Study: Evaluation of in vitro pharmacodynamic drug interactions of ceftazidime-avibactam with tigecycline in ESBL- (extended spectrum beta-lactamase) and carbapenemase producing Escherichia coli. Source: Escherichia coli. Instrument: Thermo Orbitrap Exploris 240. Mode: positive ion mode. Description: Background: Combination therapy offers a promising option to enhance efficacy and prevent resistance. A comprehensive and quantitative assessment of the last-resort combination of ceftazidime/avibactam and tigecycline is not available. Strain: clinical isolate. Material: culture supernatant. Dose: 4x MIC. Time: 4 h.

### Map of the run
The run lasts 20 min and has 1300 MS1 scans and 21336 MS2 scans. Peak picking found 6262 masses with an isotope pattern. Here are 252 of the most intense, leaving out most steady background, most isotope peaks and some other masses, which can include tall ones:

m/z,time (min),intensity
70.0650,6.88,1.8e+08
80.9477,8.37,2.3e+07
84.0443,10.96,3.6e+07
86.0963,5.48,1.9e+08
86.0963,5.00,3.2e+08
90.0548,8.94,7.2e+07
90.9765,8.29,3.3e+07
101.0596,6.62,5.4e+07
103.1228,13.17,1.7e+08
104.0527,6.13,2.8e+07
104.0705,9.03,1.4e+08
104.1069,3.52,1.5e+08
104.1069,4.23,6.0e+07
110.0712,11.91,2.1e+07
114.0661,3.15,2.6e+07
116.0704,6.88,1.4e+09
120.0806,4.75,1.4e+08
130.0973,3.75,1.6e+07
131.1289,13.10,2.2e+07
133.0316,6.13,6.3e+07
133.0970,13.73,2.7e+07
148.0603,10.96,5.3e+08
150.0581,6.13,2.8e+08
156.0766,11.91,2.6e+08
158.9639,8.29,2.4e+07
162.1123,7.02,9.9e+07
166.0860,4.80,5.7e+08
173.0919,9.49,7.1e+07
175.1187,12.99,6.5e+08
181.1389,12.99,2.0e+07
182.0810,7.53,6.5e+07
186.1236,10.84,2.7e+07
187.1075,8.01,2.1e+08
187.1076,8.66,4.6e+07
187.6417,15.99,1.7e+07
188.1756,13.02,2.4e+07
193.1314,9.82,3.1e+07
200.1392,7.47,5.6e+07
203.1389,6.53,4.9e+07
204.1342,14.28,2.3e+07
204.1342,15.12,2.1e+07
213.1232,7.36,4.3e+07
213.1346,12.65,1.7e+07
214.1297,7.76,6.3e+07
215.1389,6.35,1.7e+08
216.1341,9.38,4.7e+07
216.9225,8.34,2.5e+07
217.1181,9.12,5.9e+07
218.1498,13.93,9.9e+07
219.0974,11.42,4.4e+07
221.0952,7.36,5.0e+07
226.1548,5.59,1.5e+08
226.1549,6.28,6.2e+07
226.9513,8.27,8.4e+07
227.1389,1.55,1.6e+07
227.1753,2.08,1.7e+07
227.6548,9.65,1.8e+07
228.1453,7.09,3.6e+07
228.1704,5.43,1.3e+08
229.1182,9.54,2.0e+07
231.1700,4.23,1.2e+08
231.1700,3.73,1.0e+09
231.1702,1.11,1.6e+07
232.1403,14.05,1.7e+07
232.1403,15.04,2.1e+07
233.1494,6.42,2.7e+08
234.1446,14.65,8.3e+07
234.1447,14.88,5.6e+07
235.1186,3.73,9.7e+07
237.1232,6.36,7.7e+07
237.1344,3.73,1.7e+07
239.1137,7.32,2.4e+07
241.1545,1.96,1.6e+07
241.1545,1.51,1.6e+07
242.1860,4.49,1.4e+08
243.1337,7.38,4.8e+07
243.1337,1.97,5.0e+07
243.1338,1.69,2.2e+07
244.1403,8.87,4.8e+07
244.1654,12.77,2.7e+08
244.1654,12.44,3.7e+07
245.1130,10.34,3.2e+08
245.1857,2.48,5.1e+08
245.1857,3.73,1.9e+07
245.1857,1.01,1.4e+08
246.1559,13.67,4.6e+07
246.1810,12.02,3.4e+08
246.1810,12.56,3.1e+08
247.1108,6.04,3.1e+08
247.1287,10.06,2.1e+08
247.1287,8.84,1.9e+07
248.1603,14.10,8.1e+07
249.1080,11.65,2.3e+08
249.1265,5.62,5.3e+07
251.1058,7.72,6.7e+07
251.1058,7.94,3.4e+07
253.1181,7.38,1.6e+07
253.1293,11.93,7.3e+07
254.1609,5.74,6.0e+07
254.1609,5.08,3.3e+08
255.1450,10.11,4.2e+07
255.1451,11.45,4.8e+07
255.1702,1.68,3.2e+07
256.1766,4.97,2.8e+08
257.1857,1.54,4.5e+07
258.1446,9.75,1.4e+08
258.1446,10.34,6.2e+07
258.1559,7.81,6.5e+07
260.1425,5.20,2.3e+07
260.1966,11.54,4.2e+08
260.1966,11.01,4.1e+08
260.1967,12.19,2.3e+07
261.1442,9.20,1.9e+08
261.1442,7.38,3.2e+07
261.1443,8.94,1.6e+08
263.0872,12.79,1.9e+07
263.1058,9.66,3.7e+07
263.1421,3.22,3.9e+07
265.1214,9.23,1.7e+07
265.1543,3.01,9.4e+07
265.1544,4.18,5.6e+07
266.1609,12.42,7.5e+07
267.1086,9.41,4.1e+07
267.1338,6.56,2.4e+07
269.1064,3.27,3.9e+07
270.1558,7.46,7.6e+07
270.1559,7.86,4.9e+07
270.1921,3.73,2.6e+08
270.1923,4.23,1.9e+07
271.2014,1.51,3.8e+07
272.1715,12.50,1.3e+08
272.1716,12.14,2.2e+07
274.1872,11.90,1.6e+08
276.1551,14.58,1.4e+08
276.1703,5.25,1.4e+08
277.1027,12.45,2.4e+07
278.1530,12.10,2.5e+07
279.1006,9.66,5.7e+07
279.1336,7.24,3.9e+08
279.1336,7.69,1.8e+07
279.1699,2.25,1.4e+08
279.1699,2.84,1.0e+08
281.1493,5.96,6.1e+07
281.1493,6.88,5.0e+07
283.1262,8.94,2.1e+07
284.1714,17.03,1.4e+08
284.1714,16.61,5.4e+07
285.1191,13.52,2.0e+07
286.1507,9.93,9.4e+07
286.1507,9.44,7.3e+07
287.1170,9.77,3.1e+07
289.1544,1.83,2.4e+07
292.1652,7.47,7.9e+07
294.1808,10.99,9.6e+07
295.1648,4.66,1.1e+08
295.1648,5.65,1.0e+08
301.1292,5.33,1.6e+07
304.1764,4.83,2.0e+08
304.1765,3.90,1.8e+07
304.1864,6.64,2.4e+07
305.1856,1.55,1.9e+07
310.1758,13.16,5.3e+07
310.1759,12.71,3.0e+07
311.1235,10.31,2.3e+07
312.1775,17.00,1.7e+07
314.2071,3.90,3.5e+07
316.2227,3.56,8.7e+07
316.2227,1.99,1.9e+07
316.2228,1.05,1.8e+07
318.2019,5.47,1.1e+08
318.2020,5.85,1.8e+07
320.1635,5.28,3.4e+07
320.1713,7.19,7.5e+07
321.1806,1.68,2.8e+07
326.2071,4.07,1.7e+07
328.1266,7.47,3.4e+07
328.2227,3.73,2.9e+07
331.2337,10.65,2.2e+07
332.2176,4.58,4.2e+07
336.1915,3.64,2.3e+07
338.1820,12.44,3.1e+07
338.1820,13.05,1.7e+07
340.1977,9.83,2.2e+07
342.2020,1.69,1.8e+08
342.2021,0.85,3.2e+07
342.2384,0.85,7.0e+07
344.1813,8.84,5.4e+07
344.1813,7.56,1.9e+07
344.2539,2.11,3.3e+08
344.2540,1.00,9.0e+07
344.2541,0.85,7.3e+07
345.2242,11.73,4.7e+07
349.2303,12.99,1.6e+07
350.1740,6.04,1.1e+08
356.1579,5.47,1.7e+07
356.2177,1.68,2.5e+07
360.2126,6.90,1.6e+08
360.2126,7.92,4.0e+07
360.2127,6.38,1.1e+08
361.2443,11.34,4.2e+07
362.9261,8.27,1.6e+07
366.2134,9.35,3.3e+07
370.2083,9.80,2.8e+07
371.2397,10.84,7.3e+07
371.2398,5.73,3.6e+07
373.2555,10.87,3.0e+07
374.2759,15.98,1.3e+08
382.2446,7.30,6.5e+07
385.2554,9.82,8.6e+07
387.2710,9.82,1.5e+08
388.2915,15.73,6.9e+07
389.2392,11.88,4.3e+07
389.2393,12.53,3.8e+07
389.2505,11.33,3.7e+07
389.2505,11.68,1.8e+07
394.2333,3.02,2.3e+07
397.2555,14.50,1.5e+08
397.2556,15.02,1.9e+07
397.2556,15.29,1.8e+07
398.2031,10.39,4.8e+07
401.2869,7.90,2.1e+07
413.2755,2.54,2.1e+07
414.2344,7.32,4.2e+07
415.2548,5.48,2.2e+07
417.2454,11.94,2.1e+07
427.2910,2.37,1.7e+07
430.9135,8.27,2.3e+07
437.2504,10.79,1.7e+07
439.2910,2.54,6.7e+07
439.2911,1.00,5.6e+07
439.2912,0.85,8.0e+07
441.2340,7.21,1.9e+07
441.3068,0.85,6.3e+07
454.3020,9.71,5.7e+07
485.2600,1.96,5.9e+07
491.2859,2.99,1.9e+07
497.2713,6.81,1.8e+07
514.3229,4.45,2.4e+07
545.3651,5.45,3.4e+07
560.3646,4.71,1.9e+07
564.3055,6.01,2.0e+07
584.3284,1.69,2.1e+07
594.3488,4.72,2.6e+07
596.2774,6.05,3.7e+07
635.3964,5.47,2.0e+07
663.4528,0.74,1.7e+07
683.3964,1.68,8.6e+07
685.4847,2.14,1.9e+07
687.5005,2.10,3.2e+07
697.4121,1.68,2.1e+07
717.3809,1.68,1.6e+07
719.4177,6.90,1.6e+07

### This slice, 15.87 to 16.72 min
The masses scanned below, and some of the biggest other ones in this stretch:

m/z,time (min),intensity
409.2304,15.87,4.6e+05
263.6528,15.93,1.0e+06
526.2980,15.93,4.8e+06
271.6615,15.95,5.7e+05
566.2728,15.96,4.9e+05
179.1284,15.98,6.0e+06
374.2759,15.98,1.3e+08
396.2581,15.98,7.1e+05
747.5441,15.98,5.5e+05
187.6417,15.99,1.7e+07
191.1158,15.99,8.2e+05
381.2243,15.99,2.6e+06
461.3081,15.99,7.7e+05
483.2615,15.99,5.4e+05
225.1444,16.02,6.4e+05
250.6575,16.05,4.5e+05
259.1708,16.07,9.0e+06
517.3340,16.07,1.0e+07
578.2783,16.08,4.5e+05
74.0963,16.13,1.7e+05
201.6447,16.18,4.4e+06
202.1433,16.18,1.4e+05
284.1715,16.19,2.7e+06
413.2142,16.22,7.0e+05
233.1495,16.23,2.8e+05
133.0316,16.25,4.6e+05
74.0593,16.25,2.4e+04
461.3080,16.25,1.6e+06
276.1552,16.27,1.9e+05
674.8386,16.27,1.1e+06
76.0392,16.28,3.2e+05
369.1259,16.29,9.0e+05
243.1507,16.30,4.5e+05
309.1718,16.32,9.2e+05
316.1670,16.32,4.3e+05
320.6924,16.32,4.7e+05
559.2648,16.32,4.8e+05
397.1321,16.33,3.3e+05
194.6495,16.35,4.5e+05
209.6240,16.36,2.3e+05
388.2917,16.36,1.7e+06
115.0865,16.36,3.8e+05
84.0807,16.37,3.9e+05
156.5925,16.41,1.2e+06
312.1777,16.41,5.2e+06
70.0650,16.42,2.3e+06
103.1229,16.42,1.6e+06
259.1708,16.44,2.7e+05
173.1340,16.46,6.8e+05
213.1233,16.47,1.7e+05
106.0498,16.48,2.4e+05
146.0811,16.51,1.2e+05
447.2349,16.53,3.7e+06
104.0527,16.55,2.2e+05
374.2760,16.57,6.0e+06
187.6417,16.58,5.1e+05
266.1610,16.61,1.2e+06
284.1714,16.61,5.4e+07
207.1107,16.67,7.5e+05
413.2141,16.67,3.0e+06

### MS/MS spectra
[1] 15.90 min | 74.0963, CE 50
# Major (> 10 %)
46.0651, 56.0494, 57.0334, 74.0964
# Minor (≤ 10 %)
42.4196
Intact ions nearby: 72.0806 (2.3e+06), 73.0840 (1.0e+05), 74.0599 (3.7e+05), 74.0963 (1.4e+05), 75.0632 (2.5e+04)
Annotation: Best ion formula, uncertain: C4H12N+. The spectrum may be mixed.

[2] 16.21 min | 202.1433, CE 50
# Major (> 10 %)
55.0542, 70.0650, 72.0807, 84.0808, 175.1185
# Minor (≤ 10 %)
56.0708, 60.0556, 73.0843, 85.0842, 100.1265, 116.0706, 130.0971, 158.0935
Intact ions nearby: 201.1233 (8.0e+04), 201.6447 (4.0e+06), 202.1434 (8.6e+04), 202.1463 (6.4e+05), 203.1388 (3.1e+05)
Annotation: The ion is C10H20NO3+.
Peaks:
- 55.0542 C4H7+
- 70.0650 C4H8N+
- 72.0807 C4H10N+
- 84.0808 C5H10N+
- 116.0706 C5H10NO2+

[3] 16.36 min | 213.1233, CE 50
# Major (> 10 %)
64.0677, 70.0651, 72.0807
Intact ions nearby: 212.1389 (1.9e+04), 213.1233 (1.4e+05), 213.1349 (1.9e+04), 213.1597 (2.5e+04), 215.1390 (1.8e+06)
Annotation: Best ion formula, uncertain: C10H17N2O3+.
Peaks:
- 70.0651 C4H8N+
- 72.0807 C4H10N+

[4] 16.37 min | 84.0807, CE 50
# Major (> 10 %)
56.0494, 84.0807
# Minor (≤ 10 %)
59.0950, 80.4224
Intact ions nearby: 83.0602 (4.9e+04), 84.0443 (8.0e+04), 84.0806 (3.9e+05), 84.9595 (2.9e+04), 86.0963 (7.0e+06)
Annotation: C5H10N+; most likely C5H9N as [M+H]+. No structure assigned. A better scan would help confirm this.
Peaks:
- 56.0494 C3H6N+
- 84.0807 C5H10N+ (precursor)
Possible structures for C5H9N [M+H]+ (probability):
- Pentanenitrile, CCCCC#N, p=0.31
- 2-Methylbutyronitrile, CCC(C)C#N, p=0.05
- something else, p=0.64

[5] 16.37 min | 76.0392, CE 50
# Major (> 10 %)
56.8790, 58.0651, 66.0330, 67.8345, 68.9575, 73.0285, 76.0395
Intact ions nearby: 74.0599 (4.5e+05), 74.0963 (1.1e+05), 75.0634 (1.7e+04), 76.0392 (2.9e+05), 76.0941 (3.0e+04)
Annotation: Best ion formula, uncertain: C2H6NO2+. Much of the strong signal is not assigned to this ion.

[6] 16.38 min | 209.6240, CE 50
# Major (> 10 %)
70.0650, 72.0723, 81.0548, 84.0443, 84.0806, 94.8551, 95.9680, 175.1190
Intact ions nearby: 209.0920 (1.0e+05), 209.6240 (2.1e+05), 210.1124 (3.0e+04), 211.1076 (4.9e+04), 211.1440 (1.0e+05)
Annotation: No confident formula. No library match.

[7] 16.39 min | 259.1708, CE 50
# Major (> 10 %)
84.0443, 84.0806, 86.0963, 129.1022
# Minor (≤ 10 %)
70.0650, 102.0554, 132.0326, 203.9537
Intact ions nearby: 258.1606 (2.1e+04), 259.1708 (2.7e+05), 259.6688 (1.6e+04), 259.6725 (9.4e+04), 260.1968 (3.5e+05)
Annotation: No confident formula. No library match.

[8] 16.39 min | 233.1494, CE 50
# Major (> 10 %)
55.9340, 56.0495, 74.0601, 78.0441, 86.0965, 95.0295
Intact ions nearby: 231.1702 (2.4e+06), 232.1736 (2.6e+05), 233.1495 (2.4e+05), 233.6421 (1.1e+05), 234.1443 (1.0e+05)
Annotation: C10H21N2O4+; most likely C10H20N2O4 as [M+H]+. No structure assigned.
Peaks:
- 56.0495 C3H6N+
- 74.0601 C3H8NO+
- 86.0965 C5H12N+

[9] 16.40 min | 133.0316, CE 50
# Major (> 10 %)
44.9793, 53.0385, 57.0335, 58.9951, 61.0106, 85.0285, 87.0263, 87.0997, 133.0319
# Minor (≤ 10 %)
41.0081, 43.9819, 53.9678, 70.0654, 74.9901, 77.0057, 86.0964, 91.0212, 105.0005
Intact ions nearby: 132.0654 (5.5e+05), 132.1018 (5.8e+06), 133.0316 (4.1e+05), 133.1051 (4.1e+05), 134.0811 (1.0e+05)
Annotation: C5H9O2S+; most likely C5H8O2S as [M+H]+. No structure assigned. The spectrum may be mixed.
Peaks:
- 44.9793 CHS+
- 53.0385 C4H5+
- 57.0335 C3H5O+
- 58.9951 C2H3S+
- 61.0106 C2H5S+
- 74.9901 C2H3OS+
- 77.0057 C2H5OS+
- 85.0285 C4H5O2+
- 87.0263 C4H7S+
- 91.0212 C3H7OS+
- 105.0005 C3H5O2S+
- 133.0319 C5H9O2S+ (precursor)
Possible structures for C5H8O2S [M+H]+ (probability):
- 3-methylsulfanyloxolan-2-one, CSC1CCOC1=O, p=0.19
- something else, p=0.81

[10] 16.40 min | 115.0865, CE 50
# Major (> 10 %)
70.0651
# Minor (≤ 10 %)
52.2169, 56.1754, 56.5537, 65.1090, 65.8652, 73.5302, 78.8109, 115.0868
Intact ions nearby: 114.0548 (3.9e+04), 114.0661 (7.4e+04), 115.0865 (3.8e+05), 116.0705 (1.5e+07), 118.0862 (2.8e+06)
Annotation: The ion is C5H11N2O+. A better scan would help confirm this.
Peaks:
- 70.0651 C4H8N+
- 115.0868 C5H11N2O+ (precursor)

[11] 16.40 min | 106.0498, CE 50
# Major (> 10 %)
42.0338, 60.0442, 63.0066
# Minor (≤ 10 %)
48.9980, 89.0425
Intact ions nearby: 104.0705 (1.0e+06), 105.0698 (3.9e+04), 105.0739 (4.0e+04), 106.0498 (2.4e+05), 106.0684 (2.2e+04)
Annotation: [M+H]+ of C3H7NO3; best candidate, uncertain: SERINE, NC(CO)C(=O)O.
Peaks:
- 42.0338 C2H4N+
- 60.0442 C2H6NO+
Possible structures for C3H7NO3 [M+H]+ (probability):
- SERINE, NC(CO)C(=O)O, p=0.51
- something else, p=0.49

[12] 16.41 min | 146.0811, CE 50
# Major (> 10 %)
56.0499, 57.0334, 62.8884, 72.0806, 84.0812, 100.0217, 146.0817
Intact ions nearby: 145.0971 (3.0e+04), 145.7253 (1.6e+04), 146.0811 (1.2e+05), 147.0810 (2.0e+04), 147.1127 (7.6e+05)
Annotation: C6H12NO3+; most likely C6H11NO3 as [M+H]+. No structure assigned.
Peaks:
- 56.0499 C3H6N+
- 57.0334 C3H5O+
- 72.0806 C4H10N+
- 84.0812 C5H10N+
- 146.0817 C6H12NO3+ (precursor)

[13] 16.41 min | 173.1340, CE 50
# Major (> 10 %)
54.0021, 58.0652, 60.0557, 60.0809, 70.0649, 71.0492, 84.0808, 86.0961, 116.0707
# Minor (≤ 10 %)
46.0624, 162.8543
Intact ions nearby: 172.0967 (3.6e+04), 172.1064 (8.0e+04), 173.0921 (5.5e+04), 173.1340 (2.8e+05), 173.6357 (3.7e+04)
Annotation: No confident formula. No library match.

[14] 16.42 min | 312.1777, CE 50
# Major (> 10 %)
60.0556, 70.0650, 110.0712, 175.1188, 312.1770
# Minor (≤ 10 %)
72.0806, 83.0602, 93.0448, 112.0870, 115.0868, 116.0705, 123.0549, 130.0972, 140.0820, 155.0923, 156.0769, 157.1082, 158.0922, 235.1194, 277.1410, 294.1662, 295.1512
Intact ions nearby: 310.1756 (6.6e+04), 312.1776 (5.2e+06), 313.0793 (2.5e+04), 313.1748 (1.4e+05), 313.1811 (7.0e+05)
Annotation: Tentatively arginylhistidine, N=C(N)NCCCC(N)C(=O)NC(Cc1cnc[nH]1)C(=O)O or a related isomer (C12H21N7O3, [M+H]+). Class: Carboxylic acids and derivatives.
Peaks:
- 70.0650 C4H8N+
- 83.0602 C4H7N2+
- 93.0448 C5H5N2+
- 110.0712 C5H8N3+
- 112.0870 C5H10N3+
- 116.0705 C5H10NO2+
- 123.0549 C6H7N2O+
- 130.0972 C5H12N3O+
- 156.0769 C6H10N3O2+
- 158.0922 C6H12N3O2+
- 175.1188 C6H15N4O2+
- 277.1410 C12H17N6O2+
- 312.1770 C12H22N7O3+ (precursor)
Possible structures for C12H21N7O3 [M+H]+ (probability):
- arginylhistidine, N=C(N)NCCCC(N)C(=O)NC(Cc1cnc[nH]1)C(=O)O, p=0.32
- histidylarginine, NC(N)=NCCCC(NC(=O)C(N)Cc1cnc[nH]1)C(=O)O, p=0.05
- something else, p=0.63

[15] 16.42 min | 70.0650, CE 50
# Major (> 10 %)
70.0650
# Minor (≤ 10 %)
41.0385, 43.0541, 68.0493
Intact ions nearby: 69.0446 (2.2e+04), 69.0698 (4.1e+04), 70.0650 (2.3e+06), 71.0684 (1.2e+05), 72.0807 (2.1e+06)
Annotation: The ion is C4H8N+.
Peaks:
- 41.0385 C3H5+
- 43.0541 C3H7+
- 70.0650 C4H8N+ (precursor)

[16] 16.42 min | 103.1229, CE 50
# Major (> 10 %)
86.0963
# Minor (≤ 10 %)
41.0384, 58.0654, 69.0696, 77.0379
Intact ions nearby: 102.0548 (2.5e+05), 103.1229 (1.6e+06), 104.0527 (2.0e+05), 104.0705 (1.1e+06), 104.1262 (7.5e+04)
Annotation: [M+H]+ of C5H14N2, probably Cadaverine, NCCCCCN.
Peaks:
- 86.0963 C5H12N+
Possible structures for C5H14N2 [M+H]+ (probability):
- Cadaverine, NCCCCCN, p=0.86
- something else, p=0.14

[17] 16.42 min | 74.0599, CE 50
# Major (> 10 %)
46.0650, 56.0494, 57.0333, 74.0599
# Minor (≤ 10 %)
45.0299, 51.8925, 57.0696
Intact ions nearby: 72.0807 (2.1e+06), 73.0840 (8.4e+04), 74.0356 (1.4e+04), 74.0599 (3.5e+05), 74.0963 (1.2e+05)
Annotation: The ion is C3H8NO+. Possibly formed in the source.
Peaks:
- 46.0650 C2H8N+
- 56.0494 C3H6N+
- 57.0333 C3H5O+
- 74.0599 C3H8NO+ (precursor)

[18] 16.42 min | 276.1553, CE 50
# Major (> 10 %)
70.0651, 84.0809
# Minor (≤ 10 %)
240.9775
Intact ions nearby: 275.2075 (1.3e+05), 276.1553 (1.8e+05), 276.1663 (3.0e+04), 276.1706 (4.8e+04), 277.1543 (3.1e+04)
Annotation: C11H22N3O5+; most likely C11H21N3O5 as [M+H]+. No structure assigned. Class: Carboxylic acids and derivatives. A better scan would help confirm this.
Peaks:
- 70.0651 C4H8N+
- 84.0809 C5H10N+
Possible structures for C11H21N3O5 [M+H]+ (probability):
- lysylglutamic acid, NCCCCC(N)C(=O)NC(CCC(=O)O)C(=O)O, p=0.34
- gamma-Glutamyllysine, NCCCCC(NC(=O)CCC(N)C(=O)O)C(=O)O, p=0.10
- something else, p=0.56

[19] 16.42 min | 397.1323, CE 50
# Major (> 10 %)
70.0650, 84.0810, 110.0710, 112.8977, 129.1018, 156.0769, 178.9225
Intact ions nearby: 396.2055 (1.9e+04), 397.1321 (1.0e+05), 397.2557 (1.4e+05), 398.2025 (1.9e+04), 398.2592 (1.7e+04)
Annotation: Ranked ion formulas (unconfirmed): C20H21N4O3S+, score 0.71. Top candidate: [M+H]+ of C20H20N4O3S. Assuming C20H21N4O3S+: fragments: 156.0769 C6H10N3O2+, 129.1018 C6H13N2O+, 110.0710 C5H8N3+, 84.0810 C5H10N+, 70.0650 C4H8N+. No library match. The spectrum may be mixed.

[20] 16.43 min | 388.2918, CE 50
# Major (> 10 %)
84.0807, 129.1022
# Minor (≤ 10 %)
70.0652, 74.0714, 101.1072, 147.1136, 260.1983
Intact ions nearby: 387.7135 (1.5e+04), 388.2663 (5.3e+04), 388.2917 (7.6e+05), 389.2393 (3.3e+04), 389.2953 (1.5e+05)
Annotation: C18H38N5O4+; most likely C18H37N5O4 as [M+H]+. No structure assigned.
Peaks:
- 70.0652 C4H8N+
- 84.0807 C5H10N+
- 129.1022 C6H13N2O+
Possible structures for C18H37N5O4 [M+H]+ (probability):
- lysylleucyllysine, CC(C)CC(NC(=O)C(N)CCCCN)C(=O)NC(CCCCN)C(=O)O, p=0.13
- leucyllysyllysine, CC(C)CC(N)C(=O)NC(CCCCN)C(=O)NC(CCCCN)C(=O)O, p=0.04
- lysylisoleucyllysine, CCC(C)C(NC(=O)C(N)CCCCN)C(=O)NC(CCCCN)C(=O)O, p=0.04
- something else, p=0.79

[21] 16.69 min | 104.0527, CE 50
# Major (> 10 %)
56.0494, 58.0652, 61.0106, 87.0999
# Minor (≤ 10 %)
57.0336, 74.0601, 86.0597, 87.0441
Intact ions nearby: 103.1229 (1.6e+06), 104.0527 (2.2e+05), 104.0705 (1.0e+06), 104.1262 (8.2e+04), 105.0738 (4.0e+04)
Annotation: The ion is C4H10NS+. Possibly formed in the source.
Peaks:
- 56.0494 C3H6N+
- 58.0652 C3H8N+
- 61.0106 C2H5S+

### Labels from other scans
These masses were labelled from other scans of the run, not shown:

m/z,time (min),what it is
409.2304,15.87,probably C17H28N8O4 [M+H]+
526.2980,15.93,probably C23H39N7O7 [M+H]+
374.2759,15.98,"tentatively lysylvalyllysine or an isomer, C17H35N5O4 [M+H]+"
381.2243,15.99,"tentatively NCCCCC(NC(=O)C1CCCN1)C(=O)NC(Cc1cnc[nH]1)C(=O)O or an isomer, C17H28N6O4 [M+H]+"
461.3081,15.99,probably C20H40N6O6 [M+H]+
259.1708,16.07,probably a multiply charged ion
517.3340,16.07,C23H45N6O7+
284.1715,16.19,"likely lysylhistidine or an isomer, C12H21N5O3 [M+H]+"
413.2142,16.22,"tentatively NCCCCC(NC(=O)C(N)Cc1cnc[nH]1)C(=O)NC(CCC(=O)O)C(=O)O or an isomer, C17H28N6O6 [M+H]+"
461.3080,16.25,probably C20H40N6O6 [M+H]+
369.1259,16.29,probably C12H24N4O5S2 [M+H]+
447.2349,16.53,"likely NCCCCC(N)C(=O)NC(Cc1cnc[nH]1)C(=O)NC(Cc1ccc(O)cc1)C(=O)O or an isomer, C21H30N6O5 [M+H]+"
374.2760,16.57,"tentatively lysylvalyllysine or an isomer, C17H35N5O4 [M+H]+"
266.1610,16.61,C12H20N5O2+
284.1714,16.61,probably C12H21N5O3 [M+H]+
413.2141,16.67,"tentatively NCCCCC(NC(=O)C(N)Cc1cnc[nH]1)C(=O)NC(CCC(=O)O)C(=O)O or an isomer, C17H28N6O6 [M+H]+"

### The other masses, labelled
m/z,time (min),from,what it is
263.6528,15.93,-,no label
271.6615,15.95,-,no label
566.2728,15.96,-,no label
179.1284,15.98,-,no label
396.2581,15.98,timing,probably [M+Na]+ of the molecule that gives 374.2759 (tentatively lysylvalyllysine or an isomer)
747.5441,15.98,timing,probably [2M+H]+ of the molecule that gives 374.2759 (tentatively lysylvalyllysine or an isomer)
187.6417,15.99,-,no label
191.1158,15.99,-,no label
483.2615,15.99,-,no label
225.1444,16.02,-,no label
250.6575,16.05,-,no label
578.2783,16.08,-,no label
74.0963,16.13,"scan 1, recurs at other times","tentatively C4H12N+ (the spectrum may be mixed) (perhaps background, or a peak's tail)"
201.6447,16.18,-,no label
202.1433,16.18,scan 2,C10H20NO3+
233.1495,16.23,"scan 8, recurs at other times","probably C10H20N2O4 [M+H]+ (perhaps background, or a peak's tail)"
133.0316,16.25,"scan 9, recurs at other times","probably C5H8O2S [M+H]+ (the spectrum may be mixed) (perhaps background, or a peak's tail)"
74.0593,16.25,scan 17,C3H8NO+
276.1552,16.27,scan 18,probably C11H21N3O5 [M+H]+
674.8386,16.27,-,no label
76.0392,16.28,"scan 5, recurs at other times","tentatively C2H6NO2+ (the spectrum may be mixed) (perhaps background, or a peak's tail)"
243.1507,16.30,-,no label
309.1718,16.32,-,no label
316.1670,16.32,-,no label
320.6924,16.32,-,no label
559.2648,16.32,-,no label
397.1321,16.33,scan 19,no label
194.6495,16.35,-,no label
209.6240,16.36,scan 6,no label
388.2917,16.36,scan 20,probably C18H37N5O4 [M+H]+
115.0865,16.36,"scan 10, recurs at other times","probably C5H11N2O+ (perhaps background, or a peak's tail)"
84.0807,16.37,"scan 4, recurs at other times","probably C5H9N [M+H]+ (perhaps background, or a peak's tail)"
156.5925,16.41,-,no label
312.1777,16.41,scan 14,"tentatively arginylhistidine or an isomer, C12H21N7O3 [M+H]+"
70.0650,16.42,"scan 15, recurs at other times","C4H8N+ (perhaps background, or a peak's tail)"
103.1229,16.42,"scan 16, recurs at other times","likely Cadaverine, C5H14N2 [M+H]+ (perhaps background, or a peak's tail)"
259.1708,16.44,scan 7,no label
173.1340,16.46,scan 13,no label
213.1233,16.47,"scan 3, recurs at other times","tentatively C10H17N2O3+ (perhaps background, or a peak's tail)"
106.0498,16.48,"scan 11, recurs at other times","tentatively SERINE, C3H7NO3 [M+H]+ (perhaps background, or a peak's tail)"
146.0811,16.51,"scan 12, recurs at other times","probably C6H11NO3 [M+H]+ (perhaps background, or a peak's tail)"
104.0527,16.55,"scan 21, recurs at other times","C4H10NS+ (perhaps background, or a peak's tail)"
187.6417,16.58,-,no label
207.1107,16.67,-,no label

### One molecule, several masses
- At 15.98 min, 3 masses probably come from one molecule, tentatively lysylvalyllysine or an isomer (C17H35N5O4): 374.2759 [M+H]+, 396.2581 [M+Na]+ and 747.5441 [2M+H]+.